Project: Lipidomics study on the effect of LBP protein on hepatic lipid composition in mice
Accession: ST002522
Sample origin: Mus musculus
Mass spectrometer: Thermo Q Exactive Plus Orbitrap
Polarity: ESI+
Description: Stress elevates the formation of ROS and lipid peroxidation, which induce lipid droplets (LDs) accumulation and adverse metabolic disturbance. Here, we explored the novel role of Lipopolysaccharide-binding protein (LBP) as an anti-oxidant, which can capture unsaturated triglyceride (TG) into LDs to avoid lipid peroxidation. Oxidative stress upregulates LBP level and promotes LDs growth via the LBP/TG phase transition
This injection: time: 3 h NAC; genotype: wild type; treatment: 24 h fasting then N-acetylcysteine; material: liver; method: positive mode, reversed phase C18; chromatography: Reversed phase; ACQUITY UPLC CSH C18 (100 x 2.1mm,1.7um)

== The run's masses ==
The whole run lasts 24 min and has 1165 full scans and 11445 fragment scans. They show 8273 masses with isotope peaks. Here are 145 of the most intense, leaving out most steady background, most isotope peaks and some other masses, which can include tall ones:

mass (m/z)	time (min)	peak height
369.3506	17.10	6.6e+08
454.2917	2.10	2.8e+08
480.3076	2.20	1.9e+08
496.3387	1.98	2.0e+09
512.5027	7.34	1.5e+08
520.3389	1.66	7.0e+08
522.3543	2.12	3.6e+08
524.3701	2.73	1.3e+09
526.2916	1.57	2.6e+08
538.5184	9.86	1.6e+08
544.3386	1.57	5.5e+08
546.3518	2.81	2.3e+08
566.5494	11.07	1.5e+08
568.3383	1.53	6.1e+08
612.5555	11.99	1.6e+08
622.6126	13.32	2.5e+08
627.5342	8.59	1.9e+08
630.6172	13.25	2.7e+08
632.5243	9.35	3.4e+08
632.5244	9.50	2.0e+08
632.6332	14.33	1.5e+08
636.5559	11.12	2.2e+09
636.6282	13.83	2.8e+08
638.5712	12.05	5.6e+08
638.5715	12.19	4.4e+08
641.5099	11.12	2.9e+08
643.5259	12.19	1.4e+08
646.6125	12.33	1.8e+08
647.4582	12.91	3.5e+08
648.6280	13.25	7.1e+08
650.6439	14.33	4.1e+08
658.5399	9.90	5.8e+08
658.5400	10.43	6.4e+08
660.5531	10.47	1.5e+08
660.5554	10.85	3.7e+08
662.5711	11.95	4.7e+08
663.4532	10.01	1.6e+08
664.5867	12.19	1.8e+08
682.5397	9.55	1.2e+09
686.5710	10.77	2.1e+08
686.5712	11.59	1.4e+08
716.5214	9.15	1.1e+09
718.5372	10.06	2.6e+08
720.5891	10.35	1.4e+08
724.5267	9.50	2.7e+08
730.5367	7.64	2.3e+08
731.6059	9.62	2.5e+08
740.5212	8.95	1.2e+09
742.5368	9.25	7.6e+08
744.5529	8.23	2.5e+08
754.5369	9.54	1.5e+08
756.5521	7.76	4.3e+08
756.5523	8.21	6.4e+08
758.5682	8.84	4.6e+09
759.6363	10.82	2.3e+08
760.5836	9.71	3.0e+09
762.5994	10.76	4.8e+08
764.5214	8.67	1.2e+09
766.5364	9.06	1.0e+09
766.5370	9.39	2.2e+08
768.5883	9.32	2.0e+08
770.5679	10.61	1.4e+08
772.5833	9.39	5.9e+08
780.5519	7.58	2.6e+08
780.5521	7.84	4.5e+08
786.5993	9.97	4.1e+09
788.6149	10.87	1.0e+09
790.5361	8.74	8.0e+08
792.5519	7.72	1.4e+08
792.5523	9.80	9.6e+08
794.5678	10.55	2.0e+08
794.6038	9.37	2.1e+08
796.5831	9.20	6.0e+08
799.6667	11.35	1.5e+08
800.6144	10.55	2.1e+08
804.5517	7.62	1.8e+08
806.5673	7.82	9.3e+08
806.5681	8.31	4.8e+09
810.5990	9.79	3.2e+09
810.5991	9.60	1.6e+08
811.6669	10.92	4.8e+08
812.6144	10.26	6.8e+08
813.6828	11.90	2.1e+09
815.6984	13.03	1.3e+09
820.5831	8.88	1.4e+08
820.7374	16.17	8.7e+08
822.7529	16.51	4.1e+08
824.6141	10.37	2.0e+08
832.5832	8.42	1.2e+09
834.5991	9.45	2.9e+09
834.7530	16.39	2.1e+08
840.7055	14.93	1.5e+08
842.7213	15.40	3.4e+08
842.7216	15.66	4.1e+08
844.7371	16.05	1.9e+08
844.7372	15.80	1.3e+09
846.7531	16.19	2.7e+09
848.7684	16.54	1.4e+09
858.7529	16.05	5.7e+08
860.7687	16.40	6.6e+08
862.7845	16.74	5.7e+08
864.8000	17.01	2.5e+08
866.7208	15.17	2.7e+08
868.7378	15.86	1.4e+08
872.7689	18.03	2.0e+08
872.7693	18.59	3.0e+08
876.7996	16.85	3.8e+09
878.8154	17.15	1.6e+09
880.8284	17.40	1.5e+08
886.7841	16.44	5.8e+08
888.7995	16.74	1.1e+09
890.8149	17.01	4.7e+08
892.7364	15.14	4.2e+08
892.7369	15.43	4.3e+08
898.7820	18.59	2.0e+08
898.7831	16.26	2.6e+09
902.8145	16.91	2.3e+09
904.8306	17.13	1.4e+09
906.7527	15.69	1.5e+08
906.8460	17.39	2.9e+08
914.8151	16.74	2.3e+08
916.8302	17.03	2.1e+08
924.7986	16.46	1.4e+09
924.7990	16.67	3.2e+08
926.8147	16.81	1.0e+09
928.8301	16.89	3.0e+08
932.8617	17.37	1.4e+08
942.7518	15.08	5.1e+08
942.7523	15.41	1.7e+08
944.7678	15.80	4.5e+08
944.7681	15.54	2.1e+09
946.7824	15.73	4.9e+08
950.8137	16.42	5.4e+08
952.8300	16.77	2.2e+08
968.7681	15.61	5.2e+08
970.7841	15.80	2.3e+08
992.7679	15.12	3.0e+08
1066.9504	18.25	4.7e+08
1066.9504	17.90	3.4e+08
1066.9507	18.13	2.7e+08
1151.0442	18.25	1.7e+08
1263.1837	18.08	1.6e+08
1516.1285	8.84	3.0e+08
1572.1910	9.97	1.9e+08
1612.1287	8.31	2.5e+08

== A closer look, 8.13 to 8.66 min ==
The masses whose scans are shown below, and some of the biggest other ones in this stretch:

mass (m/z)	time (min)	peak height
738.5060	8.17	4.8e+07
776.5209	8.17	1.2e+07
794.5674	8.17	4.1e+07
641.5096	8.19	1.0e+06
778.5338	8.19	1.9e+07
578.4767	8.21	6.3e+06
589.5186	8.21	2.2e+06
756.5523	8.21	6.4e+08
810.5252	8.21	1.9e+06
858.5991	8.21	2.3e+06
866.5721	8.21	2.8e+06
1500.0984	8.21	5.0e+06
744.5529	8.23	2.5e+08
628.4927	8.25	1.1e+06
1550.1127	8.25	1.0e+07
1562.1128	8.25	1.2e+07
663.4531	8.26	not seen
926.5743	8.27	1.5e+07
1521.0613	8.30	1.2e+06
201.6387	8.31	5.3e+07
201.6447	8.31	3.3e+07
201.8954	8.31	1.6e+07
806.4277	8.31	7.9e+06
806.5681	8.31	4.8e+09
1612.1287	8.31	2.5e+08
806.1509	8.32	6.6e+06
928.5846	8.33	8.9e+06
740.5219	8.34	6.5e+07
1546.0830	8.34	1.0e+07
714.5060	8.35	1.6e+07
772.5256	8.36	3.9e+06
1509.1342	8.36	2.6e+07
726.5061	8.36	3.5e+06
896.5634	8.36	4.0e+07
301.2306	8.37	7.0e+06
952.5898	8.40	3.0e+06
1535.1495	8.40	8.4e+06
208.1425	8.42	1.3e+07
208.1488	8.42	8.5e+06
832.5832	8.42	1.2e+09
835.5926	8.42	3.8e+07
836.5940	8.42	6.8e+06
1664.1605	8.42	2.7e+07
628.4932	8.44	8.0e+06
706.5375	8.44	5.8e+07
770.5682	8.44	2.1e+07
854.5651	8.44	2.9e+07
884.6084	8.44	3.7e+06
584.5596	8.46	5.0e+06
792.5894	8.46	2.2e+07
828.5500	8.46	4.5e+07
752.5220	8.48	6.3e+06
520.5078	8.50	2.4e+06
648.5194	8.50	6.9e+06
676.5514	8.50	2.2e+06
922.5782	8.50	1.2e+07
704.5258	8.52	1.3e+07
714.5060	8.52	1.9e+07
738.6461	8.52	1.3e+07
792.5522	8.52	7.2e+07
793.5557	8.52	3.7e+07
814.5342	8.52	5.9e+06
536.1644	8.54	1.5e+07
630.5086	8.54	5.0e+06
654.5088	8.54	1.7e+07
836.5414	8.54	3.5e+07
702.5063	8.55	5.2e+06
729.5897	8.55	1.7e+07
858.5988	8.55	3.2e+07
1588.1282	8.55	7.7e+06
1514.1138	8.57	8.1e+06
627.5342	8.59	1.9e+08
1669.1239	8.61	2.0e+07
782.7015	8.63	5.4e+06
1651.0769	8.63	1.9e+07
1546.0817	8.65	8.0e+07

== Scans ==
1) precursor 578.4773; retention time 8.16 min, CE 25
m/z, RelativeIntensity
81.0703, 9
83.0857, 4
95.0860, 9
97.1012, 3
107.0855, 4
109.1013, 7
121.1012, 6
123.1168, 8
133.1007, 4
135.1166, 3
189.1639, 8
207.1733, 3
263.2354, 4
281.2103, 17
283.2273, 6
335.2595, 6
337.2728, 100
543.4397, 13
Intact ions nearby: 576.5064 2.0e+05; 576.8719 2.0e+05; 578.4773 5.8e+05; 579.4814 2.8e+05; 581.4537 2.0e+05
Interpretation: [M+NH4]+ of DG 14:2_18:2, C35H60O5 (rule-based lipid annotation). Double-bond positions are not determined.
Annotated peaks:
- 81.0703: C6H9+
- 95.0860: C7H11+
- 109.1013: C8H13+
- 121.1012: C9H13+
- 123.1168: C9H15+
- 189.1639: C14H21+
- 283.2273: C17H31O3+
- 335.2595: C21H35O3+
- 543.4397: C35H59O4+ (H2O + NH3 lost)

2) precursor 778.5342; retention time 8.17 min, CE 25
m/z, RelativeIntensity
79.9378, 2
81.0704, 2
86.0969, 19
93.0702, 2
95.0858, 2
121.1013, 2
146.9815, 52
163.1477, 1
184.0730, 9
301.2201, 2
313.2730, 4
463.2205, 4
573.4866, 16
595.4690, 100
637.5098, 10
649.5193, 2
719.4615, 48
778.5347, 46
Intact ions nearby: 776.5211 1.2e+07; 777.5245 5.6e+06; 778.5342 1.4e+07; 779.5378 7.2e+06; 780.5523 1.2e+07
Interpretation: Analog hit: PC 34:1 | [M+Na]+ | delta -4.0313 | -H4. (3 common, 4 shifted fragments) Likely C42H78NO8P, observed as [M+Na]+. Probably four fewer hydrogens (two more double bonds or rings); the site is not known. The scaffold is a hypothesis.
Annotated peaks:
- 86.0969: C5H12N+
- 146.9815: C2H5NaO4P+
- 719.4615: C39H69NaO8P+ (C3H9N lost)
- 778.5347: precursor

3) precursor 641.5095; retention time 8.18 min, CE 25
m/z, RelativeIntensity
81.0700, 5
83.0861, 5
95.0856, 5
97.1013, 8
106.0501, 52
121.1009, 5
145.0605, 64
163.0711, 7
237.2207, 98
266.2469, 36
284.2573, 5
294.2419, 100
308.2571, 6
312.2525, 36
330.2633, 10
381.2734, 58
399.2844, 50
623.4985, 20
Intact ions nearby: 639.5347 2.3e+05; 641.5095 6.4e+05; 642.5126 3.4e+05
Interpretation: The ion is C36H69N2O7+.
Annotated peaks:
- 81.0700: C6H9+
- 83.0861: C6H11+
- 95.0856: C7H11+
- 97.1013: C7H13+
- 106.0501: C3H8NO3+
- 121.1009: C9H13+
- 145.0605: C5H9N2O3+
- 163.0711: C5H11N2O4+
- 237.2207: C16H29O+
- 330.2633: C18H36NO4+
- 399.2844: C21H39N2O5+
- 623.4985: C36H67N2O6+ (H2O lost)

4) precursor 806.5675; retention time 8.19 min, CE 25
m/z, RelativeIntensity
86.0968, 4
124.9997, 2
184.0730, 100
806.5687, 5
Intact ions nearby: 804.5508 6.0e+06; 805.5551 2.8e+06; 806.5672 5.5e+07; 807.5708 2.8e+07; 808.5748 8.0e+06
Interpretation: [M+H]+ of PC 38:6, C46H80NO8P.
Annotated peaks:
- 86.0968: C5H12N+
- 184.0730: C5H15NO4P+
- 806.5687: precursor

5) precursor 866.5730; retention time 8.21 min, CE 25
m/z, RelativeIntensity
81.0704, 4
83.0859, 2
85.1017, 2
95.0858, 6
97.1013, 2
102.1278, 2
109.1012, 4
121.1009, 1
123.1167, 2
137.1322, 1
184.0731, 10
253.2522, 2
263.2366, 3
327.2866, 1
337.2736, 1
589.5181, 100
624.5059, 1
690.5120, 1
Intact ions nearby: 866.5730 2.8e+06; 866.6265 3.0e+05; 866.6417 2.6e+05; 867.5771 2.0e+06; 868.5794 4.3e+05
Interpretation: Lipid: PI 35:2 (C44H81O13P, [M+NH4]+). Sum composition; the individual chains are not resolved.
Annotated peaks:
- 81.0704: C6H9+
- 95.0858: C7H11+
- 589.5181: C38H69O4+

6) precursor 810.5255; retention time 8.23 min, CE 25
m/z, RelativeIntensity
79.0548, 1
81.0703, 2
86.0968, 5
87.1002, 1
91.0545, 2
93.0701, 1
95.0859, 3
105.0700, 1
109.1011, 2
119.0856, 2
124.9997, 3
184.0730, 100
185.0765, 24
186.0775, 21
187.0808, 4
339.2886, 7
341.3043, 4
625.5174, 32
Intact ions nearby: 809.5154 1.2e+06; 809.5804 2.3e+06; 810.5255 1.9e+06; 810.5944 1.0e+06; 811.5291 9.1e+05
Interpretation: Lipid: PS 38:5 (C44H76NO10P, [M+H]+).
Annotated peaks:
- 186.0775: C8H12NO4+
- 339.2886: C21H39O3+
- 341.3043: C21H41O3+

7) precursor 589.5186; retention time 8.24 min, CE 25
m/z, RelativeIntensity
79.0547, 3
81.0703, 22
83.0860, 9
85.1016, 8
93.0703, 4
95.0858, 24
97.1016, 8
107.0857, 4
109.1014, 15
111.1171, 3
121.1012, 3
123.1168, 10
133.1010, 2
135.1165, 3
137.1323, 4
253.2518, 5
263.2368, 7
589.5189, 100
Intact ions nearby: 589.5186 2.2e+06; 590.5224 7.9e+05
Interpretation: Appears at about the same time as scan 5, which has this ion among its fragments, so it may be a piece broken off in the ion source. Without that clue: The ion is C38H69O4+.
Annotated peaks:
- 79.0547: C6H7+
- 81.0703: C6H9+
- 83.0860: C6H11+
- 85.1016: C6H13+
- 93.0703: C7H9+
- 95.0858: C7H11+
- 97.1016: C7H13+
- 107.0857: C8H11+
- 109.1014: C8H13+
- 111.1171: C8H15+
- 121.1012: C9H13+
- 123.1168: C9H15+
- 133.1010: C10H13+
- 135.1165: C10H15+
- 137.1323: C10H17+
- 263.2368: C18H31O+
- 589.5189: precursor

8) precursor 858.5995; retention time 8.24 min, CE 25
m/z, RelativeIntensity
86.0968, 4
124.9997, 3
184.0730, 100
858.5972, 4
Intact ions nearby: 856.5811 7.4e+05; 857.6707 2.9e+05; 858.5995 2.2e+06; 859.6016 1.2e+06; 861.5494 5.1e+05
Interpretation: Likely formula C50H84NO8P ([M+H]+, ion C50H85NO8P+). Class: Glycerophospholipids.
Annotated peaks:
- 86.0968: C5H12N+
- 184.0730: C5H15NO4P+
- 858.5972: precursor

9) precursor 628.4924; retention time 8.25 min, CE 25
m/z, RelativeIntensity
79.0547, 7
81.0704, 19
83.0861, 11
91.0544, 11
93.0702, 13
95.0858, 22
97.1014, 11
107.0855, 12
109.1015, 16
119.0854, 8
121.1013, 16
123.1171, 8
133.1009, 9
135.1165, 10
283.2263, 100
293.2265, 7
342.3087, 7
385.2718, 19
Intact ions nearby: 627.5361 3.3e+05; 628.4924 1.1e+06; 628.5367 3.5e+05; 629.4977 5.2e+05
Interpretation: [M+NH4]+ of DG 14:1_22:6, C39H62O5 (rule-based lipid annotation).
Annotated peaks:
- 79.0547: C6H7+
- 81.0704: C6H9+
- 83.0861: C6H11+
- 91.0544: C7H7+
- 93.0702: C7H9+
- 95.0858: C7H11+
- 97.1014: C7H13+
- 107.0855: C8H11+
- 109.1015: C8H13+
- 119.0854: C9H11+
- 121.1013: C9H13+
- 123.1171: C9H15+
- 133.1009: C10H13+
- 135.1165: C10H15+
- 283.2263: C17H31O3+
- 293.2265: C22H29+

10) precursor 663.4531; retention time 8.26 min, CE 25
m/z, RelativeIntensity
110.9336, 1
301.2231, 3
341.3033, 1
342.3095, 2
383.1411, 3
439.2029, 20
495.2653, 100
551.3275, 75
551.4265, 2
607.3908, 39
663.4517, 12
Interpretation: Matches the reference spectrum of Tris(2,4-di-tert-butylphenyl)phosphate. Formula C42H63O4P, ion [M+H]+, structure C(C)(C)(C)c1cc(C(C)(C)C)ccc1OP(=O)(Oc1ccc(C(C)(C)C)cc1C(C)(C)C)Oc1ccc(C(C)(C)C)cc1C(C)(C)C.
Annotated peaks:
- 383.1411: C22H24O4P+
- 439.2029: C26H32O4P+
- 495.2653: C30H40O4P+
- 551.3275: C34H48O4P+
- 607.3908: C38H56O4P+ (C4H8 lost)
- 663.4517: precursor

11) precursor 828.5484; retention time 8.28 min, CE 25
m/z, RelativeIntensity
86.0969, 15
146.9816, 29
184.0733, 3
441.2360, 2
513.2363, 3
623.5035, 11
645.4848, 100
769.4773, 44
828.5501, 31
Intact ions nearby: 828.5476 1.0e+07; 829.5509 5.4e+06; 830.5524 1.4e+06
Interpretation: Likely formula C46H80NO8P ([M+Na]+, ion C46H80NNaO8P+).
Annotated peaks:
- 86.0969: C5H12N+
- 146.9816: C2H5NaO4P+
- 769.4773: C43H71NaO8P+ (C3H9N lost)
- 828.5501: precursor

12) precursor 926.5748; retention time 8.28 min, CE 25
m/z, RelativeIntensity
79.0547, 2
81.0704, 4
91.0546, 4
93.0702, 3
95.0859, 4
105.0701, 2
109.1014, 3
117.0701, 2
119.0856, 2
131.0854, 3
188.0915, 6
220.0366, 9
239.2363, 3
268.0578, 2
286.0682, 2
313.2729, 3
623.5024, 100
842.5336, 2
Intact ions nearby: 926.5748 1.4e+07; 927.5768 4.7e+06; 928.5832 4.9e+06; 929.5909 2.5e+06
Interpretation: The ion is C49H85NO13P+.
Annotated peaks:
- 95.0859: C7H11+
- 188.0915: C8H14NO4+
- 220.0366: C7H11NO5P+

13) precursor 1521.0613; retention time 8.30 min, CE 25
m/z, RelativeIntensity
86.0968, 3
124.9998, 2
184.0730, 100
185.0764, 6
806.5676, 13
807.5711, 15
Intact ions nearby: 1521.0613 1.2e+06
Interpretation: Best ion formula, uncertain: C84H152N3O16P2+.

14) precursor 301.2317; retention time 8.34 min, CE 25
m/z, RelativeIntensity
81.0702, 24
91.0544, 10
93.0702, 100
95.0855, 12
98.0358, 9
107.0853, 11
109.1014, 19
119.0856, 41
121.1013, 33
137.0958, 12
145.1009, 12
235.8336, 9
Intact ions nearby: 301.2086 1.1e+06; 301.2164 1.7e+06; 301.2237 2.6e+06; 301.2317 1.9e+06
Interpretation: Fragments with one fitting formula: 109.1014 C8H13+, 95.0855 C7H11+, 93.0702 C7H9+, 91.0544 C7H7+, 81.0702 C6H9+. No confident formula. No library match. The spectrum may be mixed.

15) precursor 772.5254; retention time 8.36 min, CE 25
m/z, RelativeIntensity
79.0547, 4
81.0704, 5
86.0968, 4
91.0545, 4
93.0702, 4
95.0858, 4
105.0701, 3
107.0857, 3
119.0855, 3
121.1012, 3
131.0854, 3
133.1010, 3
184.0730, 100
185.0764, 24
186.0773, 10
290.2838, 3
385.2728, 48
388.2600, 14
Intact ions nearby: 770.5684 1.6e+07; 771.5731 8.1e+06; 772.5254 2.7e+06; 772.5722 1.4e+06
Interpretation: The ion is C45H75NO7P+.
Annotated peaks:
- 81.0704: C6H9+
- 86.0968: C5H12N+
- 93.0702: C7H9+
- 95.0858: C7H11+
- 184.0730: C5H15NO4P+
- 388.2600: C24H36O4+•

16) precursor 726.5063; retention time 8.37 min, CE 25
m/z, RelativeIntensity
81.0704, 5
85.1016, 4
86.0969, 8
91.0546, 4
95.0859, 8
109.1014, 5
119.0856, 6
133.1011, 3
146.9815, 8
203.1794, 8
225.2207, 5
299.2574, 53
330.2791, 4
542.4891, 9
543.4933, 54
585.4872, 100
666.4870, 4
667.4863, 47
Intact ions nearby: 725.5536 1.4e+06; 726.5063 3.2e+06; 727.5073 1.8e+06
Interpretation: Likely formula C40H72NO8P ([M+H]+, ion C40H73NO8P+).
Annotated peaks:
- 81.0704: C6H9+
- 86.0969: C5H12N+
- 95.0859: C7H11+
- 109.1014: C8H13+
- 119.0856: C9H11+
- 203.1794: C15H23+
- 299.2574: C18H35O3+
- 585.4872: C38H65O4+

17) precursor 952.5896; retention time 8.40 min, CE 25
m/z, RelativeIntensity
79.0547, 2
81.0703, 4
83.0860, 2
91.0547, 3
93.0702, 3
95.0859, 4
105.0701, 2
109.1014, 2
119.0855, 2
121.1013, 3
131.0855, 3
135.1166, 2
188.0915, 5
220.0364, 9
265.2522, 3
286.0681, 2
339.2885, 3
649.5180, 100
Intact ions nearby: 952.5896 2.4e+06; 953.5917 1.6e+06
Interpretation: The ion is C51H87NO13P+.
Annotated peaks:
- 188.0915: C8H14NO4+
- 220.0364: C7H11NO5P+

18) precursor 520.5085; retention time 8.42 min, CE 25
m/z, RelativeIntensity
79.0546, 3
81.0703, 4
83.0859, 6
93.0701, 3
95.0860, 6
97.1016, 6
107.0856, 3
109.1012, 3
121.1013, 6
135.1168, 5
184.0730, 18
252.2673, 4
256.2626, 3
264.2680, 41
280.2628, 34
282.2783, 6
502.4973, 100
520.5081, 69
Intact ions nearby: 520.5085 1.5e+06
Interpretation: The ion is C34H66NO2+.
Annotated peaks:
- 81.0703: C6H9+
- 83.0859: C6H11+
- 95.0860: C7H11+
- 97.1016: C7H13+
- 121.1013: C9H13+
- 135.1168: C10H15+
- 264.2680: C18H34N+
- 280.2628: C18H34NO+
- 502.4973: C34H64NO+ (H2O lost)
- 520.5081: precursor

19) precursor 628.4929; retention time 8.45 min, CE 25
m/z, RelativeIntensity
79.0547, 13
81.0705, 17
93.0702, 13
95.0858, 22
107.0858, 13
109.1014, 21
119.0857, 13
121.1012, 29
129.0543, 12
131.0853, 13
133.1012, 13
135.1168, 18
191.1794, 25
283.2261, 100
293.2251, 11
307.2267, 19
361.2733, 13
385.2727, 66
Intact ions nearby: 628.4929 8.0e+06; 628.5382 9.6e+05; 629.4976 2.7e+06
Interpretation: Best ion formula, uncertain: C39H66NO5+.
Annotated peaks:
- 79.0547: C6H7+
- 81.0705: C6H9+
- 93.0702: C7H9+
- 95.0858: C7H11+
- 107.0858: C8H11+
- 109.1014: C8H13+
- 119.0857: C9H11+
- 121.1012: C9H13+
- 129.0543: C6H9O3+
- 131.0853: C10H11+
- 133.1012: C10H13+
- 135.1168: C10H15+
- 191.1794: C14H23+
- 283.2261: C17H31O3+
- 307.2267: C19H31O3+
- 361.2733: C23H37O3+
- 385.2727: C25H37O3+

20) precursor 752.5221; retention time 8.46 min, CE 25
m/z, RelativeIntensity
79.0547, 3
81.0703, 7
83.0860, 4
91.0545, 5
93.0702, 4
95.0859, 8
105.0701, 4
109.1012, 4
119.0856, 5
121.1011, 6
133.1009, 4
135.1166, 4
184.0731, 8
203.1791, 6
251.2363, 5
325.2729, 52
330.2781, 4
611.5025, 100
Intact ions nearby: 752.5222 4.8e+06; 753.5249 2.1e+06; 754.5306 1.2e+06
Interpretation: The ion is C42H75NO8P+.

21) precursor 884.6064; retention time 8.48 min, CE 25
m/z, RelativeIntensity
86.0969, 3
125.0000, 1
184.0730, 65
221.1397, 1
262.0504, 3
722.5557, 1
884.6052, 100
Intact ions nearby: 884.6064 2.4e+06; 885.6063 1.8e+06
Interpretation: Probably PC 44:10, C52H84NO8P, as [M+H]+. What was isolated is the M+2 isotope of that ion.

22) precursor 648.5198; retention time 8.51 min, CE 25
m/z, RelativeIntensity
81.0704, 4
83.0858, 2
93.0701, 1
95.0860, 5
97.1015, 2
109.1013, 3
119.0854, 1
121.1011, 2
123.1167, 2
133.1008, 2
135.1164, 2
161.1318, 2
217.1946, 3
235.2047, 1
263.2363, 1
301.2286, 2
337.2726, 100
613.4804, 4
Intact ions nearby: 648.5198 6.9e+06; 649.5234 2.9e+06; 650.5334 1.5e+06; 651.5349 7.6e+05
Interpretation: Best ion formula, uncertain: C39H70NO6+.

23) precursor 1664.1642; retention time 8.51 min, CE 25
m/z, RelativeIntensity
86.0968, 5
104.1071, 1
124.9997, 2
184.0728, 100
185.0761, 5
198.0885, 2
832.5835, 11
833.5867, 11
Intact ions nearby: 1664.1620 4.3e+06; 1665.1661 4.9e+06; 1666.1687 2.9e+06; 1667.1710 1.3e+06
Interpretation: [2M+H]+ of PC 40:7, C48H82NO8P. This ion alone may not settle the call.
Annotated peaks:
- 86.0968: C5H12N+
- 184.0728: C5H15NO4P+

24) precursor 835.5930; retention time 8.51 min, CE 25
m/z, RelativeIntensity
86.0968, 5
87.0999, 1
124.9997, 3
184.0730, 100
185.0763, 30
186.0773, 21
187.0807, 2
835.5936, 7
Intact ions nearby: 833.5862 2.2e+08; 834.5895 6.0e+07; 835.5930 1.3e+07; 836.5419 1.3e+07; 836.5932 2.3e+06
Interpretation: Best ion formula, uncertain: C47H84N2O8P+.
Annotated peaks:
- 86.0968: C5H12N+
- 184.0730: C5H15NO4P+
- 835.5936: precursor

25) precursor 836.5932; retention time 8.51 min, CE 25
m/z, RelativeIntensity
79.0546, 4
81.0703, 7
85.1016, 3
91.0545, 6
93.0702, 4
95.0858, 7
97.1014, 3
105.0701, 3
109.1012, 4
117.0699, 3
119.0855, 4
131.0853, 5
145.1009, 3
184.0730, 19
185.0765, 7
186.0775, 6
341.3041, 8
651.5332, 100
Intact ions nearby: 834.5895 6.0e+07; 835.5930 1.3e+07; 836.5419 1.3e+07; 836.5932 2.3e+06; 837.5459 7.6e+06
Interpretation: Fragments with one fitting formula: 95.0858 C7H11+, 91.0545 C7H7+, 81.0703 C6H9+. No confident formula. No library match. The spectrum may be mixed.

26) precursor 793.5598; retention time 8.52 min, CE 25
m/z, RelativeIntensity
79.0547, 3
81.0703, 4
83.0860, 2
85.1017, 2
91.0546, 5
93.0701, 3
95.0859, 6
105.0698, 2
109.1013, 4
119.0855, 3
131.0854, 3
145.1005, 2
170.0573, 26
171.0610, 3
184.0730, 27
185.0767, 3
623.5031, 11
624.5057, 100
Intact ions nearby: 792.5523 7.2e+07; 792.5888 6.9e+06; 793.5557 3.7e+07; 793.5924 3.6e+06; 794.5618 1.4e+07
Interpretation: Best ion formula, uncertain: C45H79NO8P+.

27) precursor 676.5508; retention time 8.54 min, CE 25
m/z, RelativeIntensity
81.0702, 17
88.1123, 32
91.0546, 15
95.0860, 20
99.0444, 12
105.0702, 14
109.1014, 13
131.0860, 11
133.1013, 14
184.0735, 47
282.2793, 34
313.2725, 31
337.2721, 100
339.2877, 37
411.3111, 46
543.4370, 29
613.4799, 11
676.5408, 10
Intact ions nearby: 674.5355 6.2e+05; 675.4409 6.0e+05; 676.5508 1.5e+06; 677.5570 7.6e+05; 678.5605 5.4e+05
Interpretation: Fragments with one fitting formula: 133.1013 C10H13+, 131.0860 C10H11+, 109.1014 C8H13+, 105.0702 C8H9+, 99.0444 C5H7O2+, 95.0860 C7H11+, 91.0546 C7H7+, 88.1123 C5H14N+, 81.0702 C6H9+. No confident formula. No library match.

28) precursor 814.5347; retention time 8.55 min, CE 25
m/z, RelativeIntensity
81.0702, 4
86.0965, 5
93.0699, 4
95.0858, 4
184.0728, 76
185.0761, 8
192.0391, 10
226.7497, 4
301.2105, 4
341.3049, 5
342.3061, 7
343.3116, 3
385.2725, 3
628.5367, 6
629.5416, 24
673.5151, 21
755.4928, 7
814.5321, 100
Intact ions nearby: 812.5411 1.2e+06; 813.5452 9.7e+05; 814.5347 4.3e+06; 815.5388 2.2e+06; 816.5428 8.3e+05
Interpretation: Fragments with one fitting formula: 95.0858 C7H11+, 93.0699 C7H9+, 86.0965 C5H12N+. No confident formula. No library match.

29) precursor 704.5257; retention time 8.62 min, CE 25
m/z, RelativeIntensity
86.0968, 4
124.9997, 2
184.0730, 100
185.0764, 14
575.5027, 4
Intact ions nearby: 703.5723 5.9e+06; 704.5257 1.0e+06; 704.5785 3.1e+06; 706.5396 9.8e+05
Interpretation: Likely formula C38H74NO8P ([M+H]+, ion C38H75NO8P+). Class: Glycerophospholipids.
Annotated peaks:
- 184.0730: C5H15NO4P+

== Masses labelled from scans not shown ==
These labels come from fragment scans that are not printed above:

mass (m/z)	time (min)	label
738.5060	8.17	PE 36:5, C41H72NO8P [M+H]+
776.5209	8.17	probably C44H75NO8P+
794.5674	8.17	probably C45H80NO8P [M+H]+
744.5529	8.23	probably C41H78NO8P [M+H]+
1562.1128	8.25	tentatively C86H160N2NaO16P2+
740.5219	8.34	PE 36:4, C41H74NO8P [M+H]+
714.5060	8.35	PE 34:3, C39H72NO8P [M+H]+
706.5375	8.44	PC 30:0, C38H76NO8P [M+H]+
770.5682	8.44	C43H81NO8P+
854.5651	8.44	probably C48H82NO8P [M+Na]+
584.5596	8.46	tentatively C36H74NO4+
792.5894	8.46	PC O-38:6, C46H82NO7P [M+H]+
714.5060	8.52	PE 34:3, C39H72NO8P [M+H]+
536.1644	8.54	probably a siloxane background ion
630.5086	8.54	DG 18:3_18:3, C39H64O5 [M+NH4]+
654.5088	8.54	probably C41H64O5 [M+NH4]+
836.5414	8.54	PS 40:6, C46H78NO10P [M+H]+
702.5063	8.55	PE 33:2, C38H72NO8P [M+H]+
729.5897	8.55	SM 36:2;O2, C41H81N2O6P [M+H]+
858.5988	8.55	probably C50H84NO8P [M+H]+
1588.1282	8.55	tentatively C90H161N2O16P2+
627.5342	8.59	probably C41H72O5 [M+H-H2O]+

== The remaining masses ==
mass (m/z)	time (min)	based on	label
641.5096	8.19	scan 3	C36H69N2O7+
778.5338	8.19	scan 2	probably C42H78NO8P [M+Na]+
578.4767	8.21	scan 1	DG 14:2_18:2, C35H60O5 [M+NH4]+
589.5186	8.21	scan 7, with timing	C38H69O4+, probably an in-source fragment of the molecule that gives 866.5721 (PI 35:2)
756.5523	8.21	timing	probably [M+H]+ of the molecule that gives 778.5338 (C42H78NO8P)
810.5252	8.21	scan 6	PS 38:5, C44H76NO10P [M+H]+
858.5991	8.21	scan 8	probably C50H84NO8P [M+H]+
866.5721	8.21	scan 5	PI 35:2, C44H81O13P [M+NH4]+
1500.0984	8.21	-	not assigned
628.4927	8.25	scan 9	DG 14:1_22:6, C39H62O5 [M+NH4]+
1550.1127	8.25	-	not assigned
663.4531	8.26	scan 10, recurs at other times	putatively Tris(2,4-di-tert-butylphenyl)phosphate, C42H63O4P [M+H]+, usually a lab contaminant (not in the survey scan, so doubtful) (perhaps background, or a peak's tail)
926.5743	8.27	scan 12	C49H85NO13P+
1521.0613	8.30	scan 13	tentatively C84H152N3O16P2+
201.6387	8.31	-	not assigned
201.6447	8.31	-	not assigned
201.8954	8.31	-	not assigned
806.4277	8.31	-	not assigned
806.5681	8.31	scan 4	PC 38:6, C46H80NO8P [M+H]+
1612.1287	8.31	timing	probably [2M+H]+ of the molecule that gives 806.5681 (PC 38:6)
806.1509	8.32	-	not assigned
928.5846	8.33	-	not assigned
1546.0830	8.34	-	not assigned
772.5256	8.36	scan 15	C45H75NO7P+
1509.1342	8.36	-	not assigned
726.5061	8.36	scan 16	probably C40H72NO8P [M+H]+
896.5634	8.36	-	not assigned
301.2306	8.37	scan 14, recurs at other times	not assigned (perhaps background, or a peak's tail)
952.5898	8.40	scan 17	C51H87NO13P+
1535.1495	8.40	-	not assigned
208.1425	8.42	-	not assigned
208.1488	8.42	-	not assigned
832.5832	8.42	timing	probably [M+H]+ of the molecule that gives 1664.1605 (likely PC 40:7)
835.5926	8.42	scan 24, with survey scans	probably an isotope peak of 832.5832, and not the ion that its scan alone suggests
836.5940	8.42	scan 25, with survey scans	probably an isotope peak of 832.5832
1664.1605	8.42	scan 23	likely PC 40:7, C48H82NO8P [2M+H]+
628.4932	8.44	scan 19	tentatively C39H66NO5+
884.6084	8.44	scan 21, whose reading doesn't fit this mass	not assigned
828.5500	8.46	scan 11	probably C46H80NO8P [M+Na]+
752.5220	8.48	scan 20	probably C42H75NO8P+
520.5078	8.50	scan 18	C34H66NO2+
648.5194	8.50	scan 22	tentatively C39H70NO6+
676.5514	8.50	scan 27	not assigned
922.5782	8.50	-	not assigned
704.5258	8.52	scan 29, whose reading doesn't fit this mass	not assigned
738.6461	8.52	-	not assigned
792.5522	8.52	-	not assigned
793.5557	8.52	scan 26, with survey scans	probably an isotope peak of 792.5522
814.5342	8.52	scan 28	not assigned
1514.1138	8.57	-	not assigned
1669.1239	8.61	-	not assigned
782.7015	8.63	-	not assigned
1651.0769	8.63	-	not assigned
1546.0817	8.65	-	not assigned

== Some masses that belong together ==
- At 8.19 min, 2 masses probably come from one molecule, C42H78NO8P: 778.5338 [M+Na]+ and 756.5523 [M+H]+.
- At 8.21 min, 2 masses probably come from one molecule, PI 35:2 (C44H81O13P): 866.5721 [M+NH4]+ and 589.5186 fragment.
- At 8.31 min, 2 masses probably come from one molecule, PC 38:6 (C46H80NO8P): 806.5681 [M+H]+ and 1612.1287 [2M+H]+.
- At 8.42 min, 2 masses probably come from one molecule, likely PC 40:7 (C48H82NO8P): 1664.1605 [2M+H]+ and 832.5832 [M+H]+.